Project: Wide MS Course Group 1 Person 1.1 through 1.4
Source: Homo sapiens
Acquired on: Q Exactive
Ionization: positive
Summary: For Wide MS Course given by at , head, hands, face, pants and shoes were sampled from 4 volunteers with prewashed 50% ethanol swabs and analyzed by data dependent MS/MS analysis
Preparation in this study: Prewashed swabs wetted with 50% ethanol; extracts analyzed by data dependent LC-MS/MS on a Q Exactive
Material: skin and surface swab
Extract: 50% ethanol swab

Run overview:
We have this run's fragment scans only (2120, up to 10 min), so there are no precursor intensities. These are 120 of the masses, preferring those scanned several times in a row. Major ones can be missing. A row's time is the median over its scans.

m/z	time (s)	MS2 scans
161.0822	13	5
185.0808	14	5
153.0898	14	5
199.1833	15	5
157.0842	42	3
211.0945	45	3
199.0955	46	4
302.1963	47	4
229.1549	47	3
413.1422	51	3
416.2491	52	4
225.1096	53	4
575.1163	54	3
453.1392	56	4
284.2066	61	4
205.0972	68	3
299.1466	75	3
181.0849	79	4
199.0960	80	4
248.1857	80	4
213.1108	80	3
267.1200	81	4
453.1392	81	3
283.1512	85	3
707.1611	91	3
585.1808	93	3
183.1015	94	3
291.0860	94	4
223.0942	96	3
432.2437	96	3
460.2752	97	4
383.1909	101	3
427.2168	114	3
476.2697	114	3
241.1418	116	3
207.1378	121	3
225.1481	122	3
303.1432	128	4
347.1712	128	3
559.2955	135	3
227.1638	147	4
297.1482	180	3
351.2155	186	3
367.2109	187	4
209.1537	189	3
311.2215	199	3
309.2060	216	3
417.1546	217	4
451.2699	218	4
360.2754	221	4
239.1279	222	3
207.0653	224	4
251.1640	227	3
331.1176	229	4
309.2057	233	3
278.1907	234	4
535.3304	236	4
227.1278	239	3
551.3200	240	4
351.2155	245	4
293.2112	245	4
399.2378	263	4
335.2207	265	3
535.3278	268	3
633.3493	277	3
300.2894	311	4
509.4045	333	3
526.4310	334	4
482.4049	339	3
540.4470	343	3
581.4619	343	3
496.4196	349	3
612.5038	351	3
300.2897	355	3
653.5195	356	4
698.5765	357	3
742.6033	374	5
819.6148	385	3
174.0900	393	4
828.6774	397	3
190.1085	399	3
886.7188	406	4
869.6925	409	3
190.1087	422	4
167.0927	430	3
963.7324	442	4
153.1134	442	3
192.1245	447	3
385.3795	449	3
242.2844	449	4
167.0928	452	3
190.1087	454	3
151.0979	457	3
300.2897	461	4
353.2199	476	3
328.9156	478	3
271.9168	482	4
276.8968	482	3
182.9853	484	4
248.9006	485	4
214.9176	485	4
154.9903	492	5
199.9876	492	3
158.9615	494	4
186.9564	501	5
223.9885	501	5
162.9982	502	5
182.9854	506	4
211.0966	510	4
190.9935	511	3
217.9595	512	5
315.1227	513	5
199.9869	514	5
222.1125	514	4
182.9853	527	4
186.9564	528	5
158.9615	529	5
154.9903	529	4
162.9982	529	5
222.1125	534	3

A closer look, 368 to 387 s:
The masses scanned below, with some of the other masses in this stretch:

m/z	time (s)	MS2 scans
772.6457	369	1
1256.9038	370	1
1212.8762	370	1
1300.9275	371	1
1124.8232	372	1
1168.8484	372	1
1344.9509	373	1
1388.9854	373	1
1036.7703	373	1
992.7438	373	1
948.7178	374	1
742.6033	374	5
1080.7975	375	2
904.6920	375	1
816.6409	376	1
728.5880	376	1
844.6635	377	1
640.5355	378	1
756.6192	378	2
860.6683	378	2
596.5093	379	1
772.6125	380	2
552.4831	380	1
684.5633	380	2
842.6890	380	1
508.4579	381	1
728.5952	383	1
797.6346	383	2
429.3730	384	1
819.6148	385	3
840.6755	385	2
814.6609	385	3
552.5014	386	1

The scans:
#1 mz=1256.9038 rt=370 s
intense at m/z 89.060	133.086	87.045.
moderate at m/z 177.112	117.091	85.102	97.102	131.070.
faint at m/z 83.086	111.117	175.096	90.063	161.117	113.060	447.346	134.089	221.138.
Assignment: Ion C62H130NO23+, likely [M+NH4]+ of C62H126O23; structure open. Estimated probability 0.73.
Chance of each structure for C62H126O23 [M+NH4]+:
- CCCCCCCCCCCCCCCCCCOCCOCCOCCOCCOCCOCCOCCOCCOCCOCCOCCOCCOCCOCCOCCOCCOCCOCCOCCOCCOCCOCCO, p=41%
- not listed, p=59%
Annotated peaks:
- 83.086 C6H11+
- 85.102 C6H13+
- 87.045 C4H7O2+
- 89.060 C4H9O2+
- 97.102 C7H13+
- 117.091 C6H13O2+
- 131.070 C6H11O3+
- 133.086 C6H13O3+
- 177.112 C8H17O4+

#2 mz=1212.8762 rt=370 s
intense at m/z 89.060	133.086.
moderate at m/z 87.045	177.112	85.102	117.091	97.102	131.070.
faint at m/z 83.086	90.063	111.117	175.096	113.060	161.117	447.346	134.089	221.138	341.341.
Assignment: Ion C60H126NO22+, likely [M+NH4]+ of C60H122O22; structure open. Estimated probability 0.81.
Chance of each structure for C60H122O22 [M+NH4]+:
- CCCCCCCCCCCCCCCCCCOCCOCCOCCOCCOCCOCCOCCOCCOCCOCCOCCOCCOCCOCCOCCOCCOCCOCCOCCOCCOCCO, p=42%
- not listed, p=58%
Annotated peaks:
- 83.086 C6H11+
- 85.102 C6H13+
- 87.045 C4H7O2+
- 89.060 C4H9O2+
- 97.102 C7H13+
- 117.091 C6H13O2+
- 131.070 C6H11O3+
- 133.086 C6H13O3+
- 177.112 C8H17O4+

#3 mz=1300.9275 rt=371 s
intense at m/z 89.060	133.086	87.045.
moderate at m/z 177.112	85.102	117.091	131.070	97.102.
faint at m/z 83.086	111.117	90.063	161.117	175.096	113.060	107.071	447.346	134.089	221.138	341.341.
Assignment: Ion C64H134NO24+, likely [M+NH4]+ of C64H130O24; structure open. Estimated probability 0.74.
Chance of each structure for C64H130O24 [M+NH4]+:
- CCCCCCCCCCCCCCCCCCOCCOCCOCCOCCOCCOCCOCCOCCOCCOCCOCCOCCOCCOCCOCCOCCOCCOCCOCCOCCOCCOCCOCCO, p=49%
- not listed, p=51%
Annotated peaks:
- 83.086 C6H11+
- 85.102 C6H13+
- 87.045 C4H7O2+
- 89.060 C4H9O2+
- 97.102 C7H13+
- 117.091 C6H13O2+
- 131.070 C6H11O3+
- 133.086 C6H13O3+
- 177.112 C8H17O4+

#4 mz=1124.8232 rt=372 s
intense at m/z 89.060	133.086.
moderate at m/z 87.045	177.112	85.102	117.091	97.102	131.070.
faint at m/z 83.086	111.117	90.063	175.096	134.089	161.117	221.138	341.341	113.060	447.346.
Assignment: Tentatively CCCCCCCCCCCCCCCCCCOCCOCCOCCOCCOCCOCCOCCOCCOCCOCCOCCOCCOCCOCCOCCOCCOCCOCCOCCO or a related isomer (C56H114O20, [M+NH4]+). Estimated probability 0.51.
Chance of each structure for C56H114O20 [M+NH4]+:
- CCCCCCCCCCCCCCCCCCOCCOCCOCCOCCOCCOCCOCCOCCOCCOCCOCCOCCOCCOCCOCCOCCOCCOCCOCCO, p=41%
- not listed, p=59%
Annotated peaks:
- 83.086 C6H11+
- 85.102 C6H13+
- 87.045 C4H7O2+
- 89.060 C4H9O2+
- 97.102 C7H13+
- 111.117 C8H15+
- 117.091 C6H13O2+
- 131.070 C6H11O3+
- 133.086 C6H13O3+
- 177.112 C8H17O4+

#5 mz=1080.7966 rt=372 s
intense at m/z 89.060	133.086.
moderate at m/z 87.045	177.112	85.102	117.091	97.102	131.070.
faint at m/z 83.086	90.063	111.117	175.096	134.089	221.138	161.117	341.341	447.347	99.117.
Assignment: Ion C54H114NO19+, likely [M+NH4]+ of C54H110O19; structure open. Estimated probability 0.88.
Chance of each structure for C54H110O19 [M+NH4]+:
- CCCCCCCCCCCCCCCCCCOCCOCCOCCOCCOCCOCCOCCOCCOCCOCCOCCOCCOCCOCCOCCOCCOCCOCCO, p=48%
- not listed, p=52%
Annotated peaks:
- 83.086 C6H11+
- 85.102 C6H13+
- 87.045 C4H7O2+
- 89.060 C4H9O2+
- 97.102 C7H13+
- 117.091 C6H13O2+
- 131.070 C6H11O3+
- 133.086 C6H13O3+
- 177.112 C8H17O4+

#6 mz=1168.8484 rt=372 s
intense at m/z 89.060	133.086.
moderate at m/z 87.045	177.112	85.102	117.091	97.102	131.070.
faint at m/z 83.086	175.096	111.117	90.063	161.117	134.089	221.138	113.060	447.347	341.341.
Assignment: Tentatively CCCCCCCCCCCCCCCCCCOCCOCCOCCOCCOCCOCCOCCOCCOCCOCCOCCOCCOCCOCCOCCOCCOCCOCCOCCOCCO or a related isomer (C58H118O21, [M+NH4]+). Estimated probability 0.53.
Annotated peaks:
- 83.086 C6H11+
- 85.102 C6H13+
- 87.045 C4H7O2+
- 89.060 C4H9O2+
- 97.102 C7H13+
- 117.091 C6H13O2+
- 131.070 C6H11O3+
- 133.086 C6H13O3+
- 177.112 C8H17O4+

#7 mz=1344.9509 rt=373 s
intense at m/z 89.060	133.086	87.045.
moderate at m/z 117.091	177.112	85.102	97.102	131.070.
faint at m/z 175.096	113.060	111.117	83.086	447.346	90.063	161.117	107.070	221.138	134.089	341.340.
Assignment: Best ion formula, uncertain: C66H138NO25+. Estimated probability 0.69.
Chance of each structure for C66H134O25 [M+NH4]+:
- CCCCCCCCCCCCCCCCCCOCCOCCOCCOCCOCCOCCOCCOCCOCCOCCOCCOCCOCCOCCOCCOCCOCCOCCOCCOCCOCCOCCOCCOCCO, p=42%
- not listed, p=58%
Annotated peaks:
- 85.102 C6H13+
- 87.045 C4H7O2+
- 89.060 C4H9O2+
- 97.102 C7H13+
- 117.091 C6H13O2+
- 131.070 C6H11O3+
- 133.086 C6H13O3+
- 175.096 C8H15O4+
- 177.112 C8H17O4+

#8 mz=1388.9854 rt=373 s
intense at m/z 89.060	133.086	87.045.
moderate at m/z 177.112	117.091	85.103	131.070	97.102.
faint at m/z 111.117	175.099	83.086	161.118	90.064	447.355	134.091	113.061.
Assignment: By mass alone: 133.086 C6H13O3+, 131.070 C6H11O3+, 117.091 C6H13O2+, 97.102 C7H13+, 89.060 C4H9O2+, 87.045 C4H7O2+. Often a marker: 133.086 (polyethylene glycol unit), 89.060 (polyethylene glycol unit); isomers are possible. No formula scored well. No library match.

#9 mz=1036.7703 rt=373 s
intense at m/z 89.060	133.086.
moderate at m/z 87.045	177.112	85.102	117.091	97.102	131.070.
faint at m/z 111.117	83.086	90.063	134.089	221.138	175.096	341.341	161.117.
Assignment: Ion C52H110NO18+, likely [M+NH4]+ of C52H106O18; structure open. Estimated probability 0.84.
Chance of each structure for C52H106O18 [M+NH4]+:
- CCCCCCCCCCCCCCCCCCOCCOCCOCCOCCOCCOCCOCCOCCOCCOCCOCCOCCOCCOCCOCCOCCOCCO, p=48%
- not listed, p=52%
Annotated peaks:
- 83.086 C6H11+
- 85.102 C6H13+
- 87.045 C4H7O2+
- 89.060 C4H9O2+
- 97.102 C7H13+
- 111.117 C8H15+
- 117.091 C6H13O2+
- 131.070 C6H11O3+
- 133.086 C6H13O3+
- 177.112 C8H17O4+

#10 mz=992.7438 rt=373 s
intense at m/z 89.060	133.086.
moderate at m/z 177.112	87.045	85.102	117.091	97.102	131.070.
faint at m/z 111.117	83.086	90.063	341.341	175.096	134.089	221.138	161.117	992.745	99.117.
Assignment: Tentatively CCCCCCCCCCCCCCCCCCOCCOCCOCCOCCOCCOCCOCCOCCOCCOCCOCCOCCOCCOCCOCCOCCO or a related isomer (C50H102O17, [M+NH4]+). Estimated probability 0.53.
Annotated peaks:
- 83.086 C6H11+
- 85.102 C6H13+
- 87.045 C4H7O2+
- 89.060 C4H9O2+
- 97.102 C7H13+
- 111.117 C8H15+
- 117.091 C6H13O2+
- 131.070 C6H11O3+
- 133.086 C6H13O3+
- 177.112 C8H17O4+
- 992.745 precursor

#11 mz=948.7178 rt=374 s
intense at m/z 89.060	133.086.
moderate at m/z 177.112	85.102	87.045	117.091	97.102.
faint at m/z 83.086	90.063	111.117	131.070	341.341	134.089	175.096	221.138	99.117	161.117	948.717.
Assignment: Ion C48H102NO16+, likely [M+NH4]+ of C48H98O16; structure open. Estimated probability 0.89.
Chance of each structure for C48H98O16 [M+NH4]+:
- CCCCCCCCCCCCCCCCCCOCCOCCOCCOCCOCCOCCOCCOCCOCCOCCOCCOCCOCCOCCOCCO, p=48%
- not listed, p=52%
Annotated peaks:
- 83.086 C6H11+
- 85.102 C6H13+
- 87.045 C4H7O2+
- 89.060 C4H9O2+
- 97.102 C7H13+
- 111.117 C8H15+
- 117.091 C6H13O2+
- 133.086 C6H13O3+
- 177.112 C8H17O4+
- 948.717 precursor

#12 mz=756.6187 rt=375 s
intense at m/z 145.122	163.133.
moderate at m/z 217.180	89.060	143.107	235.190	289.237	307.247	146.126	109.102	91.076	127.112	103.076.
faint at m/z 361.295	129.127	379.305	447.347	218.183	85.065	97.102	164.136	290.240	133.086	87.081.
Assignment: By mass alone: 163.133 C8H19O3+, 145.122 C8H17O2+, 143.107 C8H15O2+, 127.112 C8H15O+, 109.102 C8H13+, 103.076 C5H11O2+, 91.076 C4H11O2+, 89.060 C4H9O2+. Often a marker: 89.060 (polyethylene glycol unit); isomers are possible. No formula scored well. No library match.

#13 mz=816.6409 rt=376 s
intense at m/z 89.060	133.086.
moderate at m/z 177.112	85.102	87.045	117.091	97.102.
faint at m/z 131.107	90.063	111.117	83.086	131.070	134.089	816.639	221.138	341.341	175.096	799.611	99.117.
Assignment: Ion C42H90NO13+, likely [M+NH4]+ of C42H86O13; structure open. Estimated probability 0.97.
Annotated peaks:
- 83.086 C6H11+
- 85.102 C6H13+
- 87.045 C4H7O2+
- 89.060 C4H9O2+
- 97.102 C7H13+
- 111.117 C8H15+
- 117.091 C6H13O2+
- 131.107 C7H15O2+
- 133.086 C6H13O3+
- 177.112 C8H17O4+
- 816.639 precursor

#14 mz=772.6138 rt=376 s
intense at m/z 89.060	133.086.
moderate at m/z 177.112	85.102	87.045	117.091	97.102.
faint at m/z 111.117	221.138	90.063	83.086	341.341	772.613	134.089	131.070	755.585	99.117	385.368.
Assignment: [M+NH4]+ of C40H82O12; probably CCCCCCCCCCCCCCCCCCOCCOCCOCCOCCOCCOCCOCCOCCOCCOCCOCCO or a near isomer. Estimated probability 0.70.
Annotated peaks:
- 83.086 C6H11+
- 85.102 C6H13+
- 87.045 C4H7O2+
- 89.060 C4H9O2+
- 97.102 C7H13+
- 111.117 C8H15+
- 117.091 C6H13O2+
- 133.086 C6H13O3+
- 177.112 C8H17O4+
- 221.138 C10H21O5+
- 341.341 C22H45O2+
- 772.613 precursor

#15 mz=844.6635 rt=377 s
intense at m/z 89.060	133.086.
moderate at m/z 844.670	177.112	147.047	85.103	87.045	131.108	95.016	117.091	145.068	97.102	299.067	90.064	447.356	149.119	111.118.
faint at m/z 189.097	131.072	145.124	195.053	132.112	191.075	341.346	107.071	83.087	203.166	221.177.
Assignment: By mass alone: 133.086 C6H13O3+, 117.091 C6H13O2+, 97.102 C7H13+, 89.060 C4H9O2+, 87.045 C4H7O2+. Often a marker: 133.086 (polyethylene glycol unit), 89.060 (polyethylene glycol unit); isomers are possible. No formula scored well. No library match.

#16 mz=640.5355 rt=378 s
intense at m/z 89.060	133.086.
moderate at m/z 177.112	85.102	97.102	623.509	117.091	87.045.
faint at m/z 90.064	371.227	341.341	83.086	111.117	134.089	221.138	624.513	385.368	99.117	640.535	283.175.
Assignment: Tentatively CCCCCCCCCCCCCCCCCCOCCOCCOCCOCCOCCOCCOCCOCCO or a related isomer (C34H70O9, [M+NH4]+). Estimated probability 0.63. Likely class: Organooxygen compounds.
Annotated peaks:
- 83.086 C6H11+
- 85.102 C6H13+
- 87.045 C4H7O2+
- 97.102 C7H13+
- 111.117 C8H15+
- 117.091 C6H13O2+
- 341.341 C22H45O2+
- 371.227 C16H35O9+
- 623.509 C34H71O9+ loss of NH3
- 640.535 precursor

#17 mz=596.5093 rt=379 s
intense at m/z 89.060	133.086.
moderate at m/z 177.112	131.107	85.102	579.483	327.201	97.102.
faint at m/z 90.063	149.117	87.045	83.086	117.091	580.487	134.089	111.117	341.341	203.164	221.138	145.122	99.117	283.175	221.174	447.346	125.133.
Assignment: Ion C32H70NO8+, likely [M+NH4]+ of C32H66O8; structure open. Estimated probability 0.95. Likely class: Organooxygen compounds.
Chance of each structure for C32H66O8 [M+NH4]+:
- CCCCCCCCCCCCCCCCCCOCCOCCOCCOCCOCCOCCOCCO, p=51%
- not listed, p=49%
Annotated peaks:
- 83.086 C6H11+
- 85.102 C6H13+
- 87.045 C4H7O2+
- 97.102 C7H13+
- 117.091 C6H13O2+
- 131.107 C7H15O2+
- 149.117 C7H17O3+
- 327.201 C14H31O8+
- 579.483 C32H67O8+ loss of NH3

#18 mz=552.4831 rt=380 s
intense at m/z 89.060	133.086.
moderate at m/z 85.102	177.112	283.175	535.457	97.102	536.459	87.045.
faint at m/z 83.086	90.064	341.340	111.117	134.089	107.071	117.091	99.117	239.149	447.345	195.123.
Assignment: [M+NH4]+ of C30H62O7; probably CCCCCCCCCCCCCCCCCCOCCOCCOCCOCCOCCOCCO or a near isomer. Estimated probability 0.71.
Annotated peaks:
- 83.086 C6H11+
- 85.102 C6H13+
- 87.045 C4H7O2+
- 97.102 C7H13+
- 111.117 C8H15+
- 283.175 C12H27O7+
- 535.457 C30H63O7+ loss of NH3

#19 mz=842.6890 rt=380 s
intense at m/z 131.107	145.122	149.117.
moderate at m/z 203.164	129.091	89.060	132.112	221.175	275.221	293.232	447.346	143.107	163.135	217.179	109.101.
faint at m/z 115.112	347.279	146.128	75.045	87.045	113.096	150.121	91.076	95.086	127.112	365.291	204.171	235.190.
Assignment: By mass alone: 149.117 C7H17O3+, 143.107 C8H15O2+, 131.107 C7H15O2+, 129.091 C7H13O2+, 109.101 C8H13+, 89.060 C4H9O2+. No formula scored well. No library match.

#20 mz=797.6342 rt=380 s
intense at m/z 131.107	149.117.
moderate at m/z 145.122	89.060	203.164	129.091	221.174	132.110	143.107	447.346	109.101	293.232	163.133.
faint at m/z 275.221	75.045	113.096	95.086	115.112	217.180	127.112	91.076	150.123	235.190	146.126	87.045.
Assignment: By mass alone: 163.133 C8H19O3+, 149.117 C7H17O3+, 131.107 C7H15O2+, 129.091 C7H13O2+, 109.101 C8H13+, 89.060 C4H9O2+. No formula scored well. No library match.

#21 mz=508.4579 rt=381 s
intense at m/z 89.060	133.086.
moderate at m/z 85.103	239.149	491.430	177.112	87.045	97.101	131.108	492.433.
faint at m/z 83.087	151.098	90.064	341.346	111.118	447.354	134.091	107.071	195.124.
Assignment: Tentatively 2-[2-[2-[2-(2-octadecoxyethoxy)ethoxy]ethoxy]ethoxy]ethanol, CCCCCCCCCCCCCCCCCCOCCOCCOCCOCCOCCO or a related isomer (C28H58O6, [M+NH4]+). Estimated probability 0.59. Likely class: Organooxygen compounds.
Annotated peaks:
- 97.101 C7H13+
- 239.149 C10H23O6+
- 491.430 C28H59O6+ loss of NH3

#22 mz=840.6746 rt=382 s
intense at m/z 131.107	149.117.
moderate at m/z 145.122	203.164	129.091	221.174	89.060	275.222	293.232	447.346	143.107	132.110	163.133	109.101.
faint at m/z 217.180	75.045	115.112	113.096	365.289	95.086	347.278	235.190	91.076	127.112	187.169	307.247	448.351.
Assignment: By mass alone: 163.133 C8H19O3+, 149.117 C7H17O3+, 131.107 C7H15O2+, 129.091 C7H13O2+, 109.101 C8H13+, 89.060 C4H9O2+. No formula scored well. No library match.

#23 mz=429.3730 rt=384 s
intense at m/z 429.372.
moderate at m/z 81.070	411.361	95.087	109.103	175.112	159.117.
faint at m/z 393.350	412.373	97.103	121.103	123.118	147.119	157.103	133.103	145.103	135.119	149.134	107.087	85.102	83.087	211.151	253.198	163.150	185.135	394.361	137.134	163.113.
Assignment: Ion formula C29H49O2+; adduct and structure open. This scan alone may not settle the call.

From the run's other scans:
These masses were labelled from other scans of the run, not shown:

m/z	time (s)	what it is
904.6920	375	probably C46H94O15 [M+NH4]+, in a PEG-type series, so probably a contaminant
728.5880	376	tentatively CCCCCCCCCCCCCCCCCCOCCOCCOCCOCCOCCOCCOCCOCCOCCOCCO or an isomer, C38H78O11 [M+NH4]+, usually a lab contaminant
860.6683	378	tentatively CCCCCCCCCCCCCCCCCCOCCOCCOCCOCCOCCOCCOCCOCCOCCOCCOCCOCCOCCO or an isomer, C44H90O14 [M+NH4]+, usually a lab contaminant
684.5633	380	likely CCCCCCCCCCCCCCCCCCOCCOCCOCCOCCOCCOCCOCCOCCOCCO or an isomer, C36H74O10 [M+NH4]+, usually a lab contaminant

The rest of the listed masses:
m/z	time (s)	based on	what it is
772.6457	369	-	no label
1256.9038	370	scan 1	probably C62H126O23 [M+NH4]+, in a PEG-type series, so probably a contaminant
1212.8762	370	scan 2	probably C60H122O22 [M+NH4]+, in a PEG-type series, so probably a contaminant
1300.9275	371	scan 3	probably C64H130O24 [M+NH4]+, in a PEG-type series, so probably a contaminant
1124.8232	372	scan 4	tentatively CCCCCCCCCCCCCCCCCCOCCOCCOCCOCCOCCOCCOCCOCCOCCOCCOCCOCCOCCOCCOCCOCCOCCOCCOCCO or an isomer, C56H114O20 [M+NH4]+, usually a lab contaminant
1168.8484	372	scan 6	tentatively CCCCCCCCCCCCCCCCCCOCCOCCOCCOCCOCCOCCOCCOCCOCCOCCOCCOCCOCCOCCOCCOCCOCCOCCOCCOCCO or an isomer, C58H118O21 [M+NH4]+, usually a lab contaminant
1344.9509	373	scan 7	tentatively C66H138NO25+, in a PEG-type series, so probably a contaminant
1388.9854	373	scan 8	no label
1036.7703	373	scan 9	probably C52H106O18 [M+NH4]+, in a PEG-type series, so probably a contaminant
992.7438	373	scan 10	tentatively CCCCCCCCCCCCCCCCCCOCCOCCOCCOCCOCCOCCOCCOCCOCCOCCOCCOCCOCCOCCOCCOCCO or an isomer, C50H102O17 [M+NH4]+, usually a lab contaminant
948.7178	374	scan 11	probably C48H98O16 [M+NH4]+, in a PEG-type series, so probably a contaminant
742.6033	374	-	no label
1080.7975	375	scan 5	probably C54H110O19 [M+NH4]+, in a PEG-type series, so probably a contaminant
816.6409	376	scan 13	probably C42H86O13 [M+NH4]+, in a PEG-type series, so probably a contaminant
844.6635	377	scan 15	no label
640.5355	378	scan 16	tentatively CCCCCCCCCCCCCCCCCCOCCOCCOCCOCCOCCOCCOCCOCCO or an isomer, C34H70O9 [M+NH4]+, usually a lab contaminant
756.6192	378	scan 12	no label
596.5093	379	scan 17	probably C32H66O8 [M+NH4]+, in a PEG-type series, so probably a contaminant
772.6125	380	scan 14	likely CCCCCCCCCCCCCCCCCCOCCOCCOCCOCCOCCOCCOCCOCCOCCOCCOCCO or an isomer, C40H82O12 [M+NH4]+, usually a lab contaminant
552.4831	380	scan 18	likely CCCCCCCCCCCCCCCCCCOCCOCCOCCOCCOCCOCCO or an isomer, C30H62O7 [M+NH4]+, usually a lab contaminant
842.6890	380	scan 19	no label
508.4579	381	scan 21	tentatively 2-[2-[2-[2-(2-octadecoxyethoxy)ethoxy]ethoxy]ethoxy]ethanol or an isomer, C28H58O6 [M+NH4]+, usually a lab contaminant
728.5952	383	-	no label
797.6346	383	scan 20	no label
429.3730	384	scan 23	probably C29H49O2+
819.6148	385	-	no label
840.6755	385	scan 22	no label
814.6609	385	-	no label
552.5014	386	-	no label